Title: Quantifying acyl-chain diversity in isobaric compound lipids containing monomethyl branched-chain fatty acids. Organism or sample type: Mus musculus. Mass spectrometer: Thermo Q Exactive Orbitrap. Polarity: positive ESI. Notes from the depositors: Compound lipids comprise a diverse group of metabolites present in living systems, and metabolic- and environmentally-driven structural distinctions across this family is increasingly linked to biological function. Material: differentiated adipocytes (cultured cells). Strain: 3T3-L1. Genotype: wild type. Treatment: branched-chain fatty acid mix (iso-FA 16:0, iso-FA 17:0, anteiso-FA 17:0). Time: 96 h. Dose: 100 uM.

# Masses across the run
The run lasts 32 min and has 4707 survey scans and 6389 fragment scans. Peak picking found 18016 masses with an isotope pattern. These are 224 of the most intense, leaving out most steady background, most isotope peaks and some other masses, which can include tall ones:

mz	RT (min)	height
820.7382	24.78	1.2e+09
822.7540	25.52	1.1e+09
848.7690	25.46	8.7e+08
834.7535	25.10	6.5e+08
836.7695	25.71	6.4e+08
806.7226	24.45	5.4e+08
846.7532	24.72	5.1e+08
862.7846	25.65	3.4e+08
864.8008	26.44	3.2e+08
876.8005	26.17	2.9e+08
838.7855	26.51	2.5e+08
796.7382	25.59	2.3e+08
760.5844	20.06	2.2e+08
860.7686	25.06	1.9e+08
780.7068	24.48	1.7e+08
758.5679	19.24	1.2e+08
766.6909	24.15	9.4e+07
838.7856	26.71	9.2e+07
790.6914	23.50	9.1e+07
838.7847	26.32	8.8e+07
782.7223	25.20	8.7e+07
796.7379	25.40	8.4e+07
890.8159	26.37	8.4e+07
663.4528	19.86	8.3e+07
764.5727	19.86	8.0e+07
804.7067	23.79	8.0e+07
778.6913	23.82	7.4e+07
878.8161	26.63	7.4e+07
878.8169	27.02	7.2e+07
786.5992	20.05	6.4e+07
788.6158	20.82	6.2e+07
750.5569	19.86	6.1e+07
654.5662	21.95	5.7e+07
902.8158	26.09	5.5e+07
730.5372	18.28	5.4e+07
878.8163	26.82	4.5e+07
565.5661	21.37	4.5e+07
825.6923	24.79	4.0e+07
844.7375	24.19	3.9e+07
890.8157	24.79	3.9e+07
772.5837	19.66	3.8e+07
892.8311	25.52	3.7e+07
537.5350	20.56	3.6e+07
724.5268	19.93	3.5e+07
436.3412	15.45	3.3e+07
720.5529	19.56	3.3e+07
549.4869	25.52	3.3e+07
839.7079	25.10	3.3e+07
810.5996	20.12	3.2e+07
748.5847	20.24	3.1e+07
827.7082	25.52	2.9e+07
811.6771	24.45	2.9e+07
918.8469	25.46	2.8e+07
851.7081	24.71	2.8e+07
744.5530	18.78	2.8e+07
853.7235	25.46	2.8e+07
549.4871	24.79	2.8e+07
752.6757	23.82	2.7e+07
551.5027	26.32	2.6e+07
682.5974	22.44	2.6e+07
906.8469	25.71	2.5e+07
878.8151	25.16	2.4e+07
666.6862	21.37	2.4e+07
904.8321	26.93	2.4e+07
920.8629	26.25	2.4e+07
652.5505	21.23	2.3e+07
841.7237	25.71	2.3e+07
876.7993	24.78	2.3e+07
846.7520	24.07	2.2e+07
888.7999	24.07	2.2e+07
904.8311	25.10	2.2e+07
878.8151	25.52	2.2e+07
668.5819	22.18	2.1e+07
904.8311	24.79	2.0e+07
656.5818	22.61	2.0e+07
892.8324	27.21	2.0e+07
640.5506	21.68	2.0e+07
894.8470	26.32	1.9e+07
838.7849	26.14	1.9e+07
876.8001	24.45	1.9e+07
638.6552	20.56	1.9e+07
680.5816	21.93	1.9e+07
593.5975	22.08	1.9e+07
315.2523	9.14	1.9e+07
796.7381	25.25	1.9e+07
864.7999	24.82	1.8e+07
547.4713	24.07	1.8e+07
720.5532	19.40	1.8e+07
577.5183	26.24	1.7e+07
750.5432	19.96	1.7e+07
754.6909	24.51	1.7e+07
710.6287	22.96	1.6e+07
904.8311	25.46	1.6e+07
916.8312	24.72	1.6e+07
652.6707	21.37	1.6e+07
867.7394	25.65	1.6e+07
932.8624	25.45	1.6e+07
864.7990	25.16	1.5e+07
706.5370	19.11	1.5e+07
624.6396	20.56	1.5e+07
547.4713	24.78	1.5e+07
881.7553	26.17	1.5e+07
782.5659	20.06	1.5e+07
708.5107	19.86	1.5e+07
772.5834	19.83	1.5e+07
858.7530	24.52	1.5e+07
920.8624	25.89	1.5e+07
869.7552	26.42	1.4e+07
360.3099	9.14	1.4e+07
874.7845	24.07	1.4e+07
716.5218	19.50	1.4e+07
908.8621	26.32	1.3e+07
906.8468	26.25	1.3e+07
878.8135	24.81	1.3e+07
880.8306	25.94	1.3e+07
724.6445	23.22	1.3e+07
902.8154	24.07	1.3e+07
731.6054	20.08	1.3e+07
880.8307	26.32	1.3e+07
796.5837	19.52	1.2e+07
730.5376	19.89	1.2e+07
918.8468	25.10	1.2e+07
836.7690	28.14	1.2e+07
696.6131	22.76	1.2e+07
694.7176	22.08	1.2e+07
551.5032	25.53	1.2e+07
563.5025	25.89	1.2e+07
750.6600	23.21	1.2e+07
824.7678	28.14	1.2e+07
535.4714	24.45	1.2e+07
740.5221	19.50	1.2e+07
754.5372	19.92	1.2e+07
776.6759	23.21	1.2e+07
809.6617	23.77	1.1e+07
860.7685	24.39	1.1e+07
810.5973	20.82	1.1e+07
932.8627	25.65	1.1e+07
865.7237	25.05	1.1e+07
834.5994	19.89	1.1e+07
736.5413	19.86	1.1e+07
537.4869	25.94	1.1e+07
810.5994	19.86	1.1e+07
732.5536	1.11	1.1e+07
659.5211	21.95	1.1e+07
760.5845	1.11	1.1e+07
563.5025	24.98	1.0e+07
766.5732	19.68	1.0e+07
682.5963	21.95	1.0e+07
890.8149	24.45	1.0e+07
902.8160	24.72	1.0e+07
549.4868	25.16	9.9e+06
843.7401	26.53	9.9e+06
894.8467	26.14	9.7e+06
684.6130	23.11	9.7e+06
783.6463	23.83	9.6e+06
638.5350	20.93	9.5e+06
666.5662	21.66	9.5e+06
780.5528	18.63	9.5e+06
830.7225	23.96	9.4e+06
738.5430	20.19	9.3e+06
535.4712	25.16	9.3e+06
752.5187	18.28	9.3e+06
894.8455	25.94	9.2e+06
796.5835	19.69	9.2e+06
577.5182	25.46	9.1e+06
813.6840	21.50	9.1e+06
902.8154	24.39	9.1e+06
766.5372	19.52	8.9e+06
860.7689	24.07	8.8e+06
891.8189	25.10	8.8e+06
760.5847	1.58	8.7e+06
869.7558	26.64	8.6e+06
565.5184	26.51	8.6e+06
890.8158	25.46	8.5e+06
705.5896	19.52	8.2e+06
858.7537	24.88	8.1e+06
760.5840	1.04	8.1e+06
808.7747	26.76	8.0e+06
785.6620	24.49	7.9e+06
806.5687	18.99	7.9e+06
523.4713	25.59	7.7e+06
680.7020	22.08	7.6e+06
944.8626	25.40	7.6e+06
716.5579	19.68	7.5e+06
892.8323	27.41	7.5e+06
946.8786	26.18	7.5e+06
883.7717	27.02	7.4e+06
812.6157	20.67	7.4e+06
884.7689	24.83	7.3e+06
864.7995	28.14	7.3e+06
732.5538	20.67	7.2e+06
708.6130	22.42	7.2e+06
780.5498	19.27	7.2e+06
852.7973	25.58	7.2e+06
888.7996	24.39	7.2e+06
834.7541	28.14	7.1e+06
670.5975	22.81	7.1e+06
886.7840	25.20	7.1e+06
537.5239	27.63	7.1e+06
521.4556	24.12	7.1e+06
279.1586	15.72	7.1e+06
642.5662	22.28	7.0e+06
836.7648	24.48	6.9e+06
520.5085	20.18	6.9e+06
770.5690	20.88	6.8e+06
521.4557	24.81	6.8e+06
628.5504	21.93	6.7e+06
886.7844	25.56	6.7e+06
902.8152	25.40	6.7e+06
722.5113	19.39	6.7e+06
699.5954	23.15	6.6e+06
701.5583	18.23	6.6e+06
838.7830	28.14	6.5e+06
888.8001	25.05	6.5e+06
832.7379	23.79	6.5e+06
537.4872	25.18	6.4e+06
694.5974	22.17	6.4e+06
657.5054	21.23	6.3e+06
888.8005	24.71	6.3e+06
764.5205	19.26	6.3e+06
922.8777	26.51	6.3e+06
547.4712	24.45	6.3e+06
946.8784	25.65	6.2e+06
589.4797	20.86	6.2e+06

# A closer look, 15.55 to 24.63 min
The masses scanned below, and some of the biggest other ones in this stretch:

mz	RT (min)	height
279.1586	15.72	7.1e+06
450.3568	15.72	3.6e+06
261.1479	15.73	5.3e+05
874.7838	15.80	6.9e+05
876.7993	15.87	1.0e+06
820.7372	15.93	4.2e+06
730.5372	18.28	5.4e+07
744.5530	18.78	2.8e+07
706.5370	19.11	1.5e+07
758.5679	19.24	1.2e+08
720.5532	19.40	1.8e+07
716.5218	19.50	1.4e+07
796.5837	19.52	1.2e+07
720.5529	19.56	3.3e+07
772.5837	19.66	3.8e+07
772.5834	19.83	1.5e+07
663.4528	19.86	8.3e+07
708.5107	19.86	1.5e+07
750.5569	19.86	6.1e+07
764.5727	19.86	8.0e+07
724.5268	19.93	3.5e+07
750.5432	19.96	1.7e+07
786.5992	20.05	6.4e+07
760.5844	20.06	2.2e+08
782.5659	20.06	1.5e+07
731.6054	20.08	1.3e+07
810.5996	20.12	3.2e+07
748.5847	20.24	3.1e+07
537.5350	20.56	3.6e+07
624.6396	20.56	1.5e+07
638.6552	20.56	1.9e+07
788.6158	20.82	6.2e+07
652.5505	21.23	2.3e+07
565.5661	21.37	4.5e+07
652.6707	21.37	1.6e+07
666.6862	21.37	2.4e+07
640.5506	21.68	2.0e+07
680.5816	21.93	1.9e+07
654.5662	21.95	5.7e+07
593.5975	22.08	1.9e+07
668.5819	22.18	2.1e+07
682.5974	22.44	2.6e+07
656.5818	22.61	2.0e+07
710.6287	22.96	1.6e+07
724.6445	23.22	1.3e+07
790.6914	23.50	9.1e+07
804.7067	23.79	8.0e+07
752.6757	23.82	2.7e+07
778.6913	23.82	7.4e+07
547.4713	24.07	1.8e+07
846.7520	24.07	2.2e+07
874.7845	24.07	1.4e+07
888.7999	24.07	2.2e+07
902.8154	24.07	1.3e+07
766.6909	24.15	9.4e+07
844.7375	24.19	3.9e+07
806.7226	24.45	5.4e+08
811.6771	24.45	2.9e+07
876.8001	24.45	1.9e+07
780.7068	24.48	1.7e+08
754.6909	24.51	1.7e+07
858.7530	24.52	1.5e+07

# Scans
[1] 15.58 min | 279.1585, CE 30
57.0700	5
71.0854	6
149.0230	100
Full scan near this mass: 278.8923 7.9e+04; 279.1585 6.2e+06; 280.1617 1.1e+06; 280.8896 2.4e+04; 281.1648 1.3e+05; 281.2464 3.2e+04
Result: [M+H]+ of C16H22O4; best candidate, uncertain: MEHP, CCCCC(CC)COC(=O)c1ccccc1C(=O)O. Estimated probability 0.66.
Assigned peaks:
- 149.0230 = C8H5O3+
- 71.0854 = C5H11+
- 57.0700 = C4H9+
Chance of each structure for C16H22O4 [M+H]+:
- 66% MEHP, CCCCC(CC)COC(=O)c1ccccc1C(=O)O
- 4% Octyl hydrogen phthalate, CCCCCCCCOC(=O)c1ccccc1C(=O)O
- 30% none of these

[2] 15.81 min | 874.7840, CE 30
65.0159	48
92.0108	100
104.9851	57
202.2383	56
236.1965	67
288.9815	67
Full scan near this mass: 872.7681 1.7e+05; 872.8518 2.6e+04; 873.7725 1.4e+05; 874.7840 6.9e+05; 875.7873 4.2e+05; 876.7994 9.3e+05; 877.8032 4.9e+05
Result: Tentative composition C55H104NO6+. Some main peaks are unassigned, so the spectrum may be mixed.

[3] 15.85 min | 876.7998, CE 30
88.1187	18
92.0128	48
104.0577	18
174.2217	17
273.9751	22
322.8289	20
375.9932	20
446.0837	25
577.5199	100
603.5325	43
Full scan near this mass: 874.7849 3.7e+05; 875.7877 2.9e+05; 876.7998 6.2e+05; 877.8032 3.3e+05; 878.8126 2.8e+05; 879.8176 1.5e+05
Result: Tentative composition C55H106NO6+.

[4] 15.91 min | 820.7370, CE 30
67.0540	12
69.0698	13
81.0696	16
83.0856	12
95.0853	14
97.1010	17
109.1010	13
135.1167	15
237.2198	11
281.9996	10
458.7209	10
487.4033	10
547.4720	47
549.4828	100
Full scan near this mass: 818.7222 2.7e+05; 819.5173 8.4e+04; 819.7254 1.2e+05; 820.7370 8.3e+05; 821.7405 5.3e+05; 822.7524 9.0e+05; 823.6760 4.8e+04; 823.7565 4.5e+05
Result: The ion is C51H98NO6+. Estimated probability 0.99.
Assigned peaks:
- 547.4720 = C35H63O4+
- 237.2198 = C16H29O+
- 135.1167 = C10H15+
- 109.1010 = C8H13+
- 97.1010 = C7H13+
- 95.0853 = C7H11+
- 83.0856 = C6H11+
- 81.0696 = C6H9+
- 69.0698 = C5H9+
- 67.0540 = C5H7+

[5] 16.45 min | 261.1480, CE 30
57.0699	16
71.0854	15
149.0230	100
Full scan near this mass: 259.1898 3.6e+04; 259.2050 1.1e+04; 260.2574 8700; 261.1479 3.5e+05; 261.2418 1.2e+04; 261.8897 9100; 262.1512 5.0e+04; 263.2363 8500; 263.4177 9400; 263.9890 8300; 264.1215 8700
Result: The ion is C16H21O3+. Estimated probability 1.00. Likely class: Benzene and substituted derivatives.
Assigned peaks:
- 149.0230 = C8H5O3+
- 71.0854 = C5H11+
- 57.0699 = C4H9+

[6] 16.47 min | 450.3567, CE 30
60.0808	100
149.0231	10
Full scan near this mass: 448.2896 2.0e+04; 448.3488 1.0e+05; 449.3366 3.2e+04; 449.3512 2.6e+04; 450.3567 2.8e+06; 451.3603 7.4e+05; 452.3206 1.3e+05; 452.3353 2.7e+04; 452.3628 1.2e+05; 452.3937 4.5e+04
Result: The ion is C27H48NO4+. Estimated probability 0.97.
Assigned peaks:
- 149.0231 = C8H5O3+
- 60.0808 = C3H10N+

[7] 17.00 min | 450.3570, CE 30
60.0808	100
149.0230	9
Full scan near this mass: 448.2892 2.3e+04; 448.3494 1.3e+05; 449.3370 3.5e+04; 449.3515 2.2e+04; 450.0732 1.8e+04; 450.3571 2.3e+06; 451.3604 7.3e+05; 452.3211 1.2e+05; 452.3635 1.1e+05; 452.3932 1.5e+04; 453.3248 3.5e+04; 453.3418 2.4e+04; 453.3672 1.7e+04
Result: Tentative composition C27H48NO4+. Estimated probability 0.56.
Assigned peaks:
- 149.0230 = C8H5O3+
- 60.0808 = C3H10N+

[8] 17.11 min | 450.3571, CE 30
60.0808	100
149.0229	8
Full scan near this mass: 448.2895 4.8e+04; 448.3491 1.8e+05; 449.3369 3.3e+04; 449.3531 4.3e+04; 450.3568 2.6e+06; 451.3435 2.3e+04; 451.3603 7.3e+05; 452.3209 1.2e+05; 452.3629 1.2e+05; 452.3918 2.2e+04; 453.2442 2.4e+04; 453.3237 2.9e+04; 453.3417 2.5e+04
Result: The ion is C27H48NO4+. Estimated probability 0.97.
Assigned peaks:
- 149.0229 = C8H5O3+
- 60.0808 = C3H10N+

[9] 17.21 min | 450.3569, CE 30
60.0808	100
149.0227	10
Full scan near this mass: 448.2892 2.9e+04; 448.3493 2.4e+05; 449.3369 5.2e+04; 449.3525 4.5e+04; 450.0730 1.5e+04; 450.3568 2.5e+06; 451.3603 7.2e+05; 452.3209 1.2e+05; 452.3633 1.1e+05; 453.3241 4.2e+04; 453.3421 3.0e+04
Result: The ion is C27H48NO4+. Estimated probability 0.97.
Assigned peaks:
- 149.0227 = C8H5O3+
- 60.0808 = C3H10N+

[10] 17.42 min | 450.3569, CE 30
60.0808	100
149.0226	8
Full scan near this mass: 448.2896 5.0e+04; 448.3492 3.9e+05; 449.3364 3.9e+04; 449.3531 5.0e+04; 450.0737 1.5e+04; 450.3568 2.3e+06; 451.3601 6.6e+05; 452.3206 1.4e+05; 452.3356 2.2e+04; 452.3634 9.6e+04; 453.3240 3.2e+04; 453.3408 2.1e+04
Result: The ion is C27H48NO4+. Estimated probability 0.93.
Assigned peaks:
- 149.0226 = C8H5O3+
- 60.0808 = C3H10N+

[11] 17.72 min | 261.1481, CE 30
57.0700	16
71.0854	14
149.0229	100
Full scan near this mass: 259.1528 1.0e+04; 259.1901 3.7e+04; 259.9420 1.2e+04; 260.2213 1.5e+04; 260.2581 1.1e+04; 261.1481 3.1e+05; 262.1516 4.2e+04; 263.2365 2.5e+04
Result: The ion is C16H21O3+. Estimated probability 1.00.
Assigned peaks:
- 149.0229 = C8H5O3+
- 71.0854 = C5H11+
- 57.0700 = C4H9+

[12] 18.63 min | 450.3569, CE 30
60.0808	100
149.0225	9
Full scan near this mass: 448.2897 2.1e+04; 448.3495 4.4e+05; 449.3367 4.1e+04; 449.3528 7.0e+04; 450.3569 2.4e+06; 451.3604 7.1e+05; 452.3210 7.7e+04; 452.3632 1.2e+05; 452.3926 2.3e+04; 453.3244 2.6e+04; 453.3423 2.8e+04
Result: The ion is C27H48NO4+. A better scan would help confirm this. Estimated probability 0.95.
Assigned peaks:
- 149.0225 = C8H5O3+
- 60.0808 = C3H10N+

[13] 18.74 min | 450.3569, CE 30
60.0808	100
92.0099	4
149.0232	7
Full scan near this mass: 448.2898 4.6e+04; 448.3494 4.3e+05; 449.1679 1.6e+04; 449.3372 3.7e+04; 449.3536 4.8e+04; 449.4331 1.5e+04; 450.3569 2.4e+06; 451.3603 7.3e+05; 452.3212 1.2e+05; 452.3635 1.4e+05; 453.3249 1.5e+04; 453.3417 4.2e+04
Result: The ion is C27H48NO4+. A better scan would help confirm this. Estimated probability 0.95.
Assigned peaks:
- 149.0232 = C8H5O3+
- 60.0808 = C3H10N+

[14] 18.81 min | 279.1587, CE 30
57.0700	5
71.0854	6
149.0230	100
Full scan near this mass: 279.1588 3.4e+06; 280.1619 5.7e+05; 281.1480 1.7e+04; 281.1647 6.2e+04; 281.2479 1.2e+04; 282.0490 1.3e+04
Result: [M+H]+ of C16H22O4; best candidate, uncertain: MEHP, CCCCC(CC)COC(=O)c1ccccc1C(=O)O. Estimated probability 0.66.
Assigned peaks:
- 149.0230 = C8H5O3+
- 71.0854 = C5H11+
- 57.0700 = C4H9+
Chance of each structure for C16H22O4 [M+H]+:
- 66% MEHP, CCCCC(CC)COC(=O)c1ccccc1C(=O)O
- 4% Octyl hydrogen phthalate, CCCCCCCCOC(=O)c1ccccc1C(=O)O
- 30% none of these

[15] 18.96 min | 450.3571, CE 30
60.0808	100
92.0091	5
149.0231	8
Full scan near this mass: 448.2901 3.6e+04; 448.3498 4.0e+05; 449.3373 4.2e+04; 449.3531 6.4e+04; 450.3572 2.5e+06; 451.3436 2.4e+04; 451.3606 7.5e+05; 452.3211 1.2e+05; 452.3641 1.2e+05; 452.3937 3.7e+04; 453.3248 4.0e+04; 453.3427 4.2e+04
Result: The ion is C27H48NO4+. Estimated probability 0.97.
Assigned peaks:
- 149.0231 = C8H5O3+
- 60.0808 = C3H10N+

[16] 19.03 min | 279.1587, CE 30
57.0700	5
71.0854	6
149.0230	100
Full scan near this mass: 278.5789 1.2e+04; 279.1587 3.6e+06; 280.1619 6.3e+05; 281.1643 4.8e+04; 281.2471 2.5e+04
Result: [M+H]+ of C16H22O4; best candidate, uncertain: MEHP, CCCCC(CC)COC(=O)c1ccccc1C(=O)O. Estimated probability 0.66.
Assigned peaks:
- 149.0230 = C8H5O3+
- 71.0854 = C5H11+
- 57.0700 = C4H9+
Chance of each structure for C16H22O4 [M+H]+:
- 66% MEHP, CCCCC(CC)COC(=O)c1ccccc1C(=O)O
- 4% Octyl hydrogen phthalate, CCCCCCCCOC(=O)c1ccccc1C(=O)O
- 30% none of these

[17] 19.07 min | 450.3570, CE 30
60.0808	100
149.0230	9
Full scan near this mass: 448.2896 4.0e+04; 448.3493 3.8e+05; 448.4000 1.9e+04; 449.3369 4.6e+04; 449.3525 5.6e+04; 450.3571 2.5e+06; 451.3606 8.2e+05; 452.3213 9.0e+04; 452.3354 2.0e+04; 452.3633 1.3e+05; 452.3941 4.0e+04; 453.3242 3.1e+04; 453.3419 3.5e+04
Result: The ion is C27H48NO4+. Estimated probability 0.97.
Assigned peaks:
- 149.0230 = C8H5O3+
- 60.0808 = C3H10N+

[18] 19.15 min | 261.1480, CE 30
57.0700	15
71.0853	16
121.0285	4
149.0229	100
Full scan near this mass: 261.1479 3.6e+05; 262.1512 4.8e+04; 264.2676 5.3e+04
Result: The ion is C16H21O3+. Estimated probability 1.00.
Assigned peaks:
- 149.0229 = C8H5O3+
- 121.0285 = C7H5O2+
- 71.0853 = C5H11+
- 57.0700 = C4H9+

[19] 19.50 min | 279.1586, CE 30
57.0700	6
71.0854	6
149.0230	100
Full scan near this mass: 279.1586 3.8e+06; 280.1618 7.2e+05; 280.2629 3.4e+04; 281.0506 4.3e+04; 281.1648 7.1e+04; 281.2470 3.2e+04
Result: [M+H]+ of C16H22O4; best candidate, uncertain: MEHP, CCCCC(CC)COC(=O)c1ccccc1C(=O)O. Estimated probability 0.67.
Assigned peaks:
- 149.0230 = C8H5O3+
- 71.0854 = C5H11+
- 57.0700 = C4H9+
Chance of each structure for C16H22O4 [M+H]+:
- 67% MEHP, CCCCC(CC)COC(=O)c1ccccc1C(=O)O
- 4% Octyl hydrogen phthalate, CCCCCCCCOC(=O)c1ccccc1C(=O)O
- 29% none of these

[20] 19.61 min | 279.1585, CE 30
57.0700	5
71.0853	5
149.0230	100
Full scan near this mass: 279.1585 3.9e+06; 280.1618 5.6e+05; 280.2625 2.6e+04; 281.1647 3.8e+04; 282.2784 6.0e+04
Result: [M+H]+ of C16H22O4; best candidate, uncertain: MEHP, CCCCC(CC)COC(=O)c1ccccc1C(=O)O. Estimated probability 0.66.
Assigned peaks:
- 149.0230 = C8H5O3+
- 71.0853 = C5H11+
- 57.0700 = C4H9+
Chance of each structure for C16H22O4 [M+H]+:
- 66% MEHP, CCCCC(CC)COC(=O)c1ccccc1C(=O)O
- 4% Octyl hydrogen phthalate, CCCCCCCCOC(=O)c1ccccc1C(=O)O
- 30% none of these

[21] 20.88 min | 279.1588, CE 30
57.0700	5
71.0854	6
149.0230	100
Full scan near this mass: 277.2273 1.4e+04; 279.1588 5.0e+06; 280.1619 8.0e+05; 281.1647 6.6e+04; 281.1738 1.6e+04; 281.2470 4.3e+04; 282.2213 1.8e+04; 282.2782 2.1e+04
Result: [M+H]+ of C16H22O4; best candidate, uncertain: MEHP, CCCCC(CC)COC(=O)c1ccccc1C(=O)O. Estimated probability 0.66. Likely class: Benzene and substituted derivatives.
Assigned peaks:
- 149.0230 = C8H5O3+
- 71.0854 = C5H11+
- 57.0700 = C4H9+
Chance of each structure for C16H22O4 [M+H]+:
- 66% MEHP, CCCCC(CC)COC(=O)c1ccccc1C(=O)O
- 4% Octyl hydrogen phthalate, CCCCCCCCOC(=O)c1ccccc1C(=O)O
- 30% none of these

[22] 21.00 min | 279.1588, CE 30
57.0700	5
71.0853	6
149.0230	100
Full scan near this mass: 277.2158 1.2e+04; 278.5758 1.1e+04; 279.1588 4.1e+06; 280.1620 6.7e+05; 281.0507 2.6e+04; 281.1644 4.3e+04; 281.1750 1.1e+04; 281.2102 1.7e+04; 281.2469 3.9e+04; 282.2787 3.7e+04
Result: [M+H]+ of C16H22O4; best candidate, uncertain: MEHP, CCCCC(CC)COC(=O)c1ccccc1C(=O)O. Estimated probability 0.66. Likely class: Benzene and substituted derivatives.
Assigned peaks:
- 149.0230 = C8H5O3+
- 71.0853 = C5H11+
- 57.0700 = C4H9+
Chance of each structure for C16H22O4 [M+H]+:
- 66% MEHP, CCCCC(CC)COC(=O)c1ccccc1C(=O)O
- 4% Octyl hydrogen phthalate, CCCCCCCCOC(=O)c1ccccc1C(=O)O
- 30% none of these

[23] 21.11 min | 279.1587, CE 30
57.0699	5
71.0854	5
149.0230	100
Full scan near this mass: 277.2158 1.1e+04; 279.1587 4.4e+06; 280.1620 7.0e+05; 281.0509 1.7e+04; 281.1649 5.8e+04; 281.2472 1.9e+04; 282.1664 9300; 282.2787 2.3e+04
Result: [M+H]+ of C16H22O4; best candidate, uncertain: MEHP, CCCCC(CC)COC(=O)c1ccccc1C(=O)O. Estimated probability 0.66.
Assigned peaks:
- 149.0230 = C8H5O3+
- 71.0854 = C5H11+
- 57.0699 = C4H9+
Chance of each structure for C16H22O4 [M+H]+:
- 66% MEHP, CCCCC(CC)COC(=O)c1ccccc1C(=O)O
- 4% Octyl hydrogen phthalate, CCCCCCCCOC(=O)c1ccccc1C(=O)O
- 30% none of these

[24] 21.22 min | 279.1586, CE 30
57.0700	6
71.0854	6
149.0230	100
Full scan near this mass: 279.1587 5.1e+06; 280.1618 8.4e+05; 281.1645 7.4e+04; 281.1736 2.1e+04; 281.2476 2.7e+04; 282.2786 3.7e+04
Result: [M+H]+ of C16H22O4; best candidate, uncertain: MEHP, CCCCC(CC)COC(=O)c1ccccc1C(=O)O. Estimated probability 0.66.
Assigned peaks:
- 149.0230 = C8H5O3+
- 71.0854 = C5H11+
- 57.0700 = C4H9+
Chance of each structure for C16H22O4 [M+H]+:
- 66% MEHP, CCCCC(CC)COC(=O)c1ccccc1C(=O)O
- 4% Octyl hydrogen phthalate, CCCCCCCCOC(=O)c1ccccc1C(=O)O
- 30% none of these

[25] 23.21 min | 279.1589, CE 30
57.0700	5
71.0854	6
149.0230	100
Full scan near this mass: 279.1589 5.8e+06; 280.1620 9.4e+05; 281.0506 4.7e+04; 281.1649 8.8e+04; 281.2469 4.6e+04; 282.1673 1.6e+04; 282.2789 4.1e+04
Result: [M+H]+ of C16H22O4; best candidate, uncertain: MEHP, CCCCC(CC)COC(=O)c1ccccc1C(=O)O. Estimated probability 0.67. Likely class: Benzene and substituted derivatives.
Assigned peaks:
- 149.0230 = C8H5O3+
- 71.0854 = C5H11+
- 57.0700 = C4H9+
Chance of each structure for C16H22O4 [M+H]+:
- 67% MEHP, CCCCC(CC)COC(=O)c1ccccc1C(=O)O
- 4% Octyl hydrogen phthalate, CCCCCCCCOC(=O)c1ccccc1C(=O)O
- 29% none of these

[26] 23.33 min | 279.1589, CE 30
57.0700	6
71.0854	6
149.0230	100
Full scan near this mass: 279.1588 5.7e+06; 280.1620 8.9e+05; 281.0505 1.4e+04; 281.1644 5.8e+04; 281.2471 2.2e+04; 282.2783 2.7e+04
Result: [M+H]+ of C16H22O4; best candidate, uncertain: MEHP, CCCCC(CC)COC(=O)c1ccccc1C(=O)O. Estimated probability 0.67. Likely class: Benzene and substituted derivatives.
Assigned peaks:
- 149.0230 = C8H5O3+
- 71.0854 = C5H11+
- 57.0700 = C4H9+
Chance of each structure for C16H22O4 [M+H]+:
- 67% MEHP, CCCCC(CC)COC(=O)c1ccccc1C(=O)O
- 4% Octyl hydrogen phthalate, CCCCCCCCOC(=O)c1ccccc1C(=O)O
- 29% none of these

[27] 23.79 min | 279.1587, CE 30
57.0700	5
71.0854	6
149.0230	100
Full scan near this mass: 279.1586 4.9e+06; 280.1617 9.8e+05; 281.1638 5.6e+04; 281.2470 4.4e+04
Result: [M+H]+ of C16H22O4; best candidate, uncertain: MEHP, CCCCC(CC)COC(=O)c1ccccc1C(=O)O. Estimated probability 0.67.
Assigned peaks:
- 149.0230 = C8H5O3+
- 71.0854 = C5H11+
- 57.0700 = C4H9+
Chance of each structure for C16H22O4 [M+H]+:
- 67% MEHP, CCCCC(CC)COC(=O)c1ccccc1C(=O)O
- 4% Octyl hydrogen phthalate, CCCCCCCCOC(=O)c1ccccc1C(=O)O
- 29% none of these

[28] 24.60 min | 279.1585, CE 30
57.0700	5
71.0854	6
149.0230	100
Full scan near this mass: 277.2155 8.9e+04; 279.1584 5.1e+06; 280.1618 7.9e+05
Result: [M+H]+ of C16H22O4; best candidate, uncertain: MEHP, CCCCC(CC)COC(=O)c1ccccc1C(=O)O. Estimated probability 0.67. Likely class: Benzene and substituted derivatives.
Assigned peaks:
- 149.0230 = C8H5O3+
- 71.0854 = C5H11+
- 57.0700 = C4H9+
Chance of each structure for C16H22O4 [M+H]+:
- 67% MEHP, CCCCC(CC)COC(=O)c1ccccc1C(=O)O
- 4% Octyl hydrogen phthalate, CCCCCCCCOC(=O)c1ccccc1C(=O)O
- 29% none of these

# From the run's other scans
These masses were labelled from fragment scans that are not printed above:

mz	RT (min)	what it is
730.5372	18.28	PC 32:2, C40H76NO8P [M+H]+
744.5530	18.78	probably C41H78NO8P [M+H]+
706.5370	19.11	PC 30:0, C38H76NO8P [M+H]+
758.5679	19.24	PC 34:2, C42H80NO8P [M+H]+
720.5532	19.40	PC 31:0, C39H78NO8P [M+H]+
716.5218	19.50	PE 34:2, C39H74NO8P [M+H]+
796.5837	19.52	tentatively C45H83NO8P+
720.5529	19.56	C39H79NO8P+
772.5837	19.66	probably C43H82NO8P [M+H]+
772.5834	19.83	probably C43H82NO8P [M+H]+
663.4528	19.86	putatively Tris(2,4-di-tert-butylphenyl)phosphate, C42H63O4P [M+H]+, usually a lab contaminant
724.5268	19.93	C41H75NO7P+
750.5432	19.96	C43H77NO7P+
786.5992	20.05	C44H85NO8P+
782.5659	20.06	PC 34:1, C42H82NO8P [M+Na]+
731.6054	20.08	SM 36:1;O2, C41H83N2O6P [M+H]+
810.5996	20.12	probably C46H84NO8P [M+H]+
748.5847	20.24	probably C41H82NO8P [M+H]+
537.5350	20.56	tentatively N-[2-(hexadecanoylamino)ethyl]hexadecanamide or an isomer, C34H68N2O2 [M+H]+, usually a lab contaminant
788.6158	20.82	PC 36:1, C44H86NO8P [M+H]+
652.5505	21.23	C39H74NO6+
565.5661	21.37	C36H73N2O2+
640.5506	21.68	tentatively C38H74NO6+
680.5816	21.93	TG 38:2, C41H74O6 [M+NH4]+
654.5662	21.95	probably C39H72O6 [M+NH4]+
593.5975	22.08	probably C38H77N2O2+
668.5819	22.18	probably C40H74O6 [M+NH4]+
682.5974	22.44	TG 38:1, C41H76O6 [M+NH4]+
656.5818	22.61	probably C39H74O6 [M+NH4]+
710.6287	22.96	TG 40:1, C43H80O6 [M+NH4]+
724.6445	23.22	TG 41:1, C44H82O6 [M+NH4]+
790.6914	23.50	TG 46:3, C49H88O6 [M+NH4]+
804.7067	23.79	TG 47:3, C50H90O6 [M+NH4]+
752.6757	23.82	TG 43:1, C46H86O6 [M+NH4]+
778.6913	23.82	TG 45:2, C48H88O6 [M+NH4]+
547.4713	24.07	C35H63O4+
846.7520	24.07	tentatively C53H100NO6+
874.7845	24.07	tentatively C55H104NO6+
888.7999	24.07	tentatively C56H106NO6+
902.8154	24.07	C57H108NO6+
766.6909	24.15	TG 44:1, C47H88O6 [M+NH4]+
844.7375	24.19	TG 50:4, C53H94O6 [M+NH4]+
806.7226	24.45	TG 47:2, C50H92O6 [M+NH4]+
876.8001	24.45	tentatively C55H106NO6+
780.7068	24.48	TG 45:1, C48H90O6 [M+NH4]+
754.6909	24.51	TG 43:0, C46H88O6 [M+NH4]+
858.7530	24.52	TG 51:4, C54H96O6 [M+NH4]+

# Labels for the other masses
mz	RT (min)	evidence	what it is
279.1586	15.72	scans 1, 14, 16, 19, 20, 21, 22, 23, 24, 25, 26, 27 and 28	tentatively MEHP, C16H22O4 [M+H]+, usually a lab contaminant
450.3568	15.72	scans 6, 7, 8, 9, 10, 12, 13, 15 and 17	C27H48NO4+
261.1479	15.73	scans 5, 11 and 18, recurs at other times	C16H21O3+ (perhaps background, or a peak's tail)
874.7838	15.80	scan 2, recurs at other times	tentatively C55H104NO6+ (the spectrum may be mixed) (perhaps background, or a peak's tail)
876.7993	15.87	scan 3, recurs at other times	tentatively C55H106NO6+ (perhaps background, or a peak's tail)
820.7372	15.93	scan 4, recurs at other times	C51H98NO6+ (perhaps background, or a peak's tail)
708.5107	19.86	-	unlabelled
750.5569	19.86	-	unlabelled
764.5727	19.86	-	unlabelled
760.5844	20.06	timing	probably [M+H]+ of the molecule that gives 782.5659 (PC 34:1)
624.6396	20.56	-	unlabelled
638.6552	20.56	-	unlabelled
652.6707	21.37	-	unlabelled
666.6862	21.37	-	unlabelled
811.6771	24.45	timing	probably [M+Na]+ of the molecule that gives 806.7226 (TG 47:2)

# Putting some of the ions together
- At 20.06 min, 2 masses probably come from one molecule, PC 34:1 (C42H82NO8P): 782.5659 [M+Na]+ and 760.5844 [M+H]+.
- At 24.45 min, 2 masses probably come from one molecule, TG 47:2 (C50H92O6): 806.7226 [M+NH4]+ and 811.6771 [M+Na]+.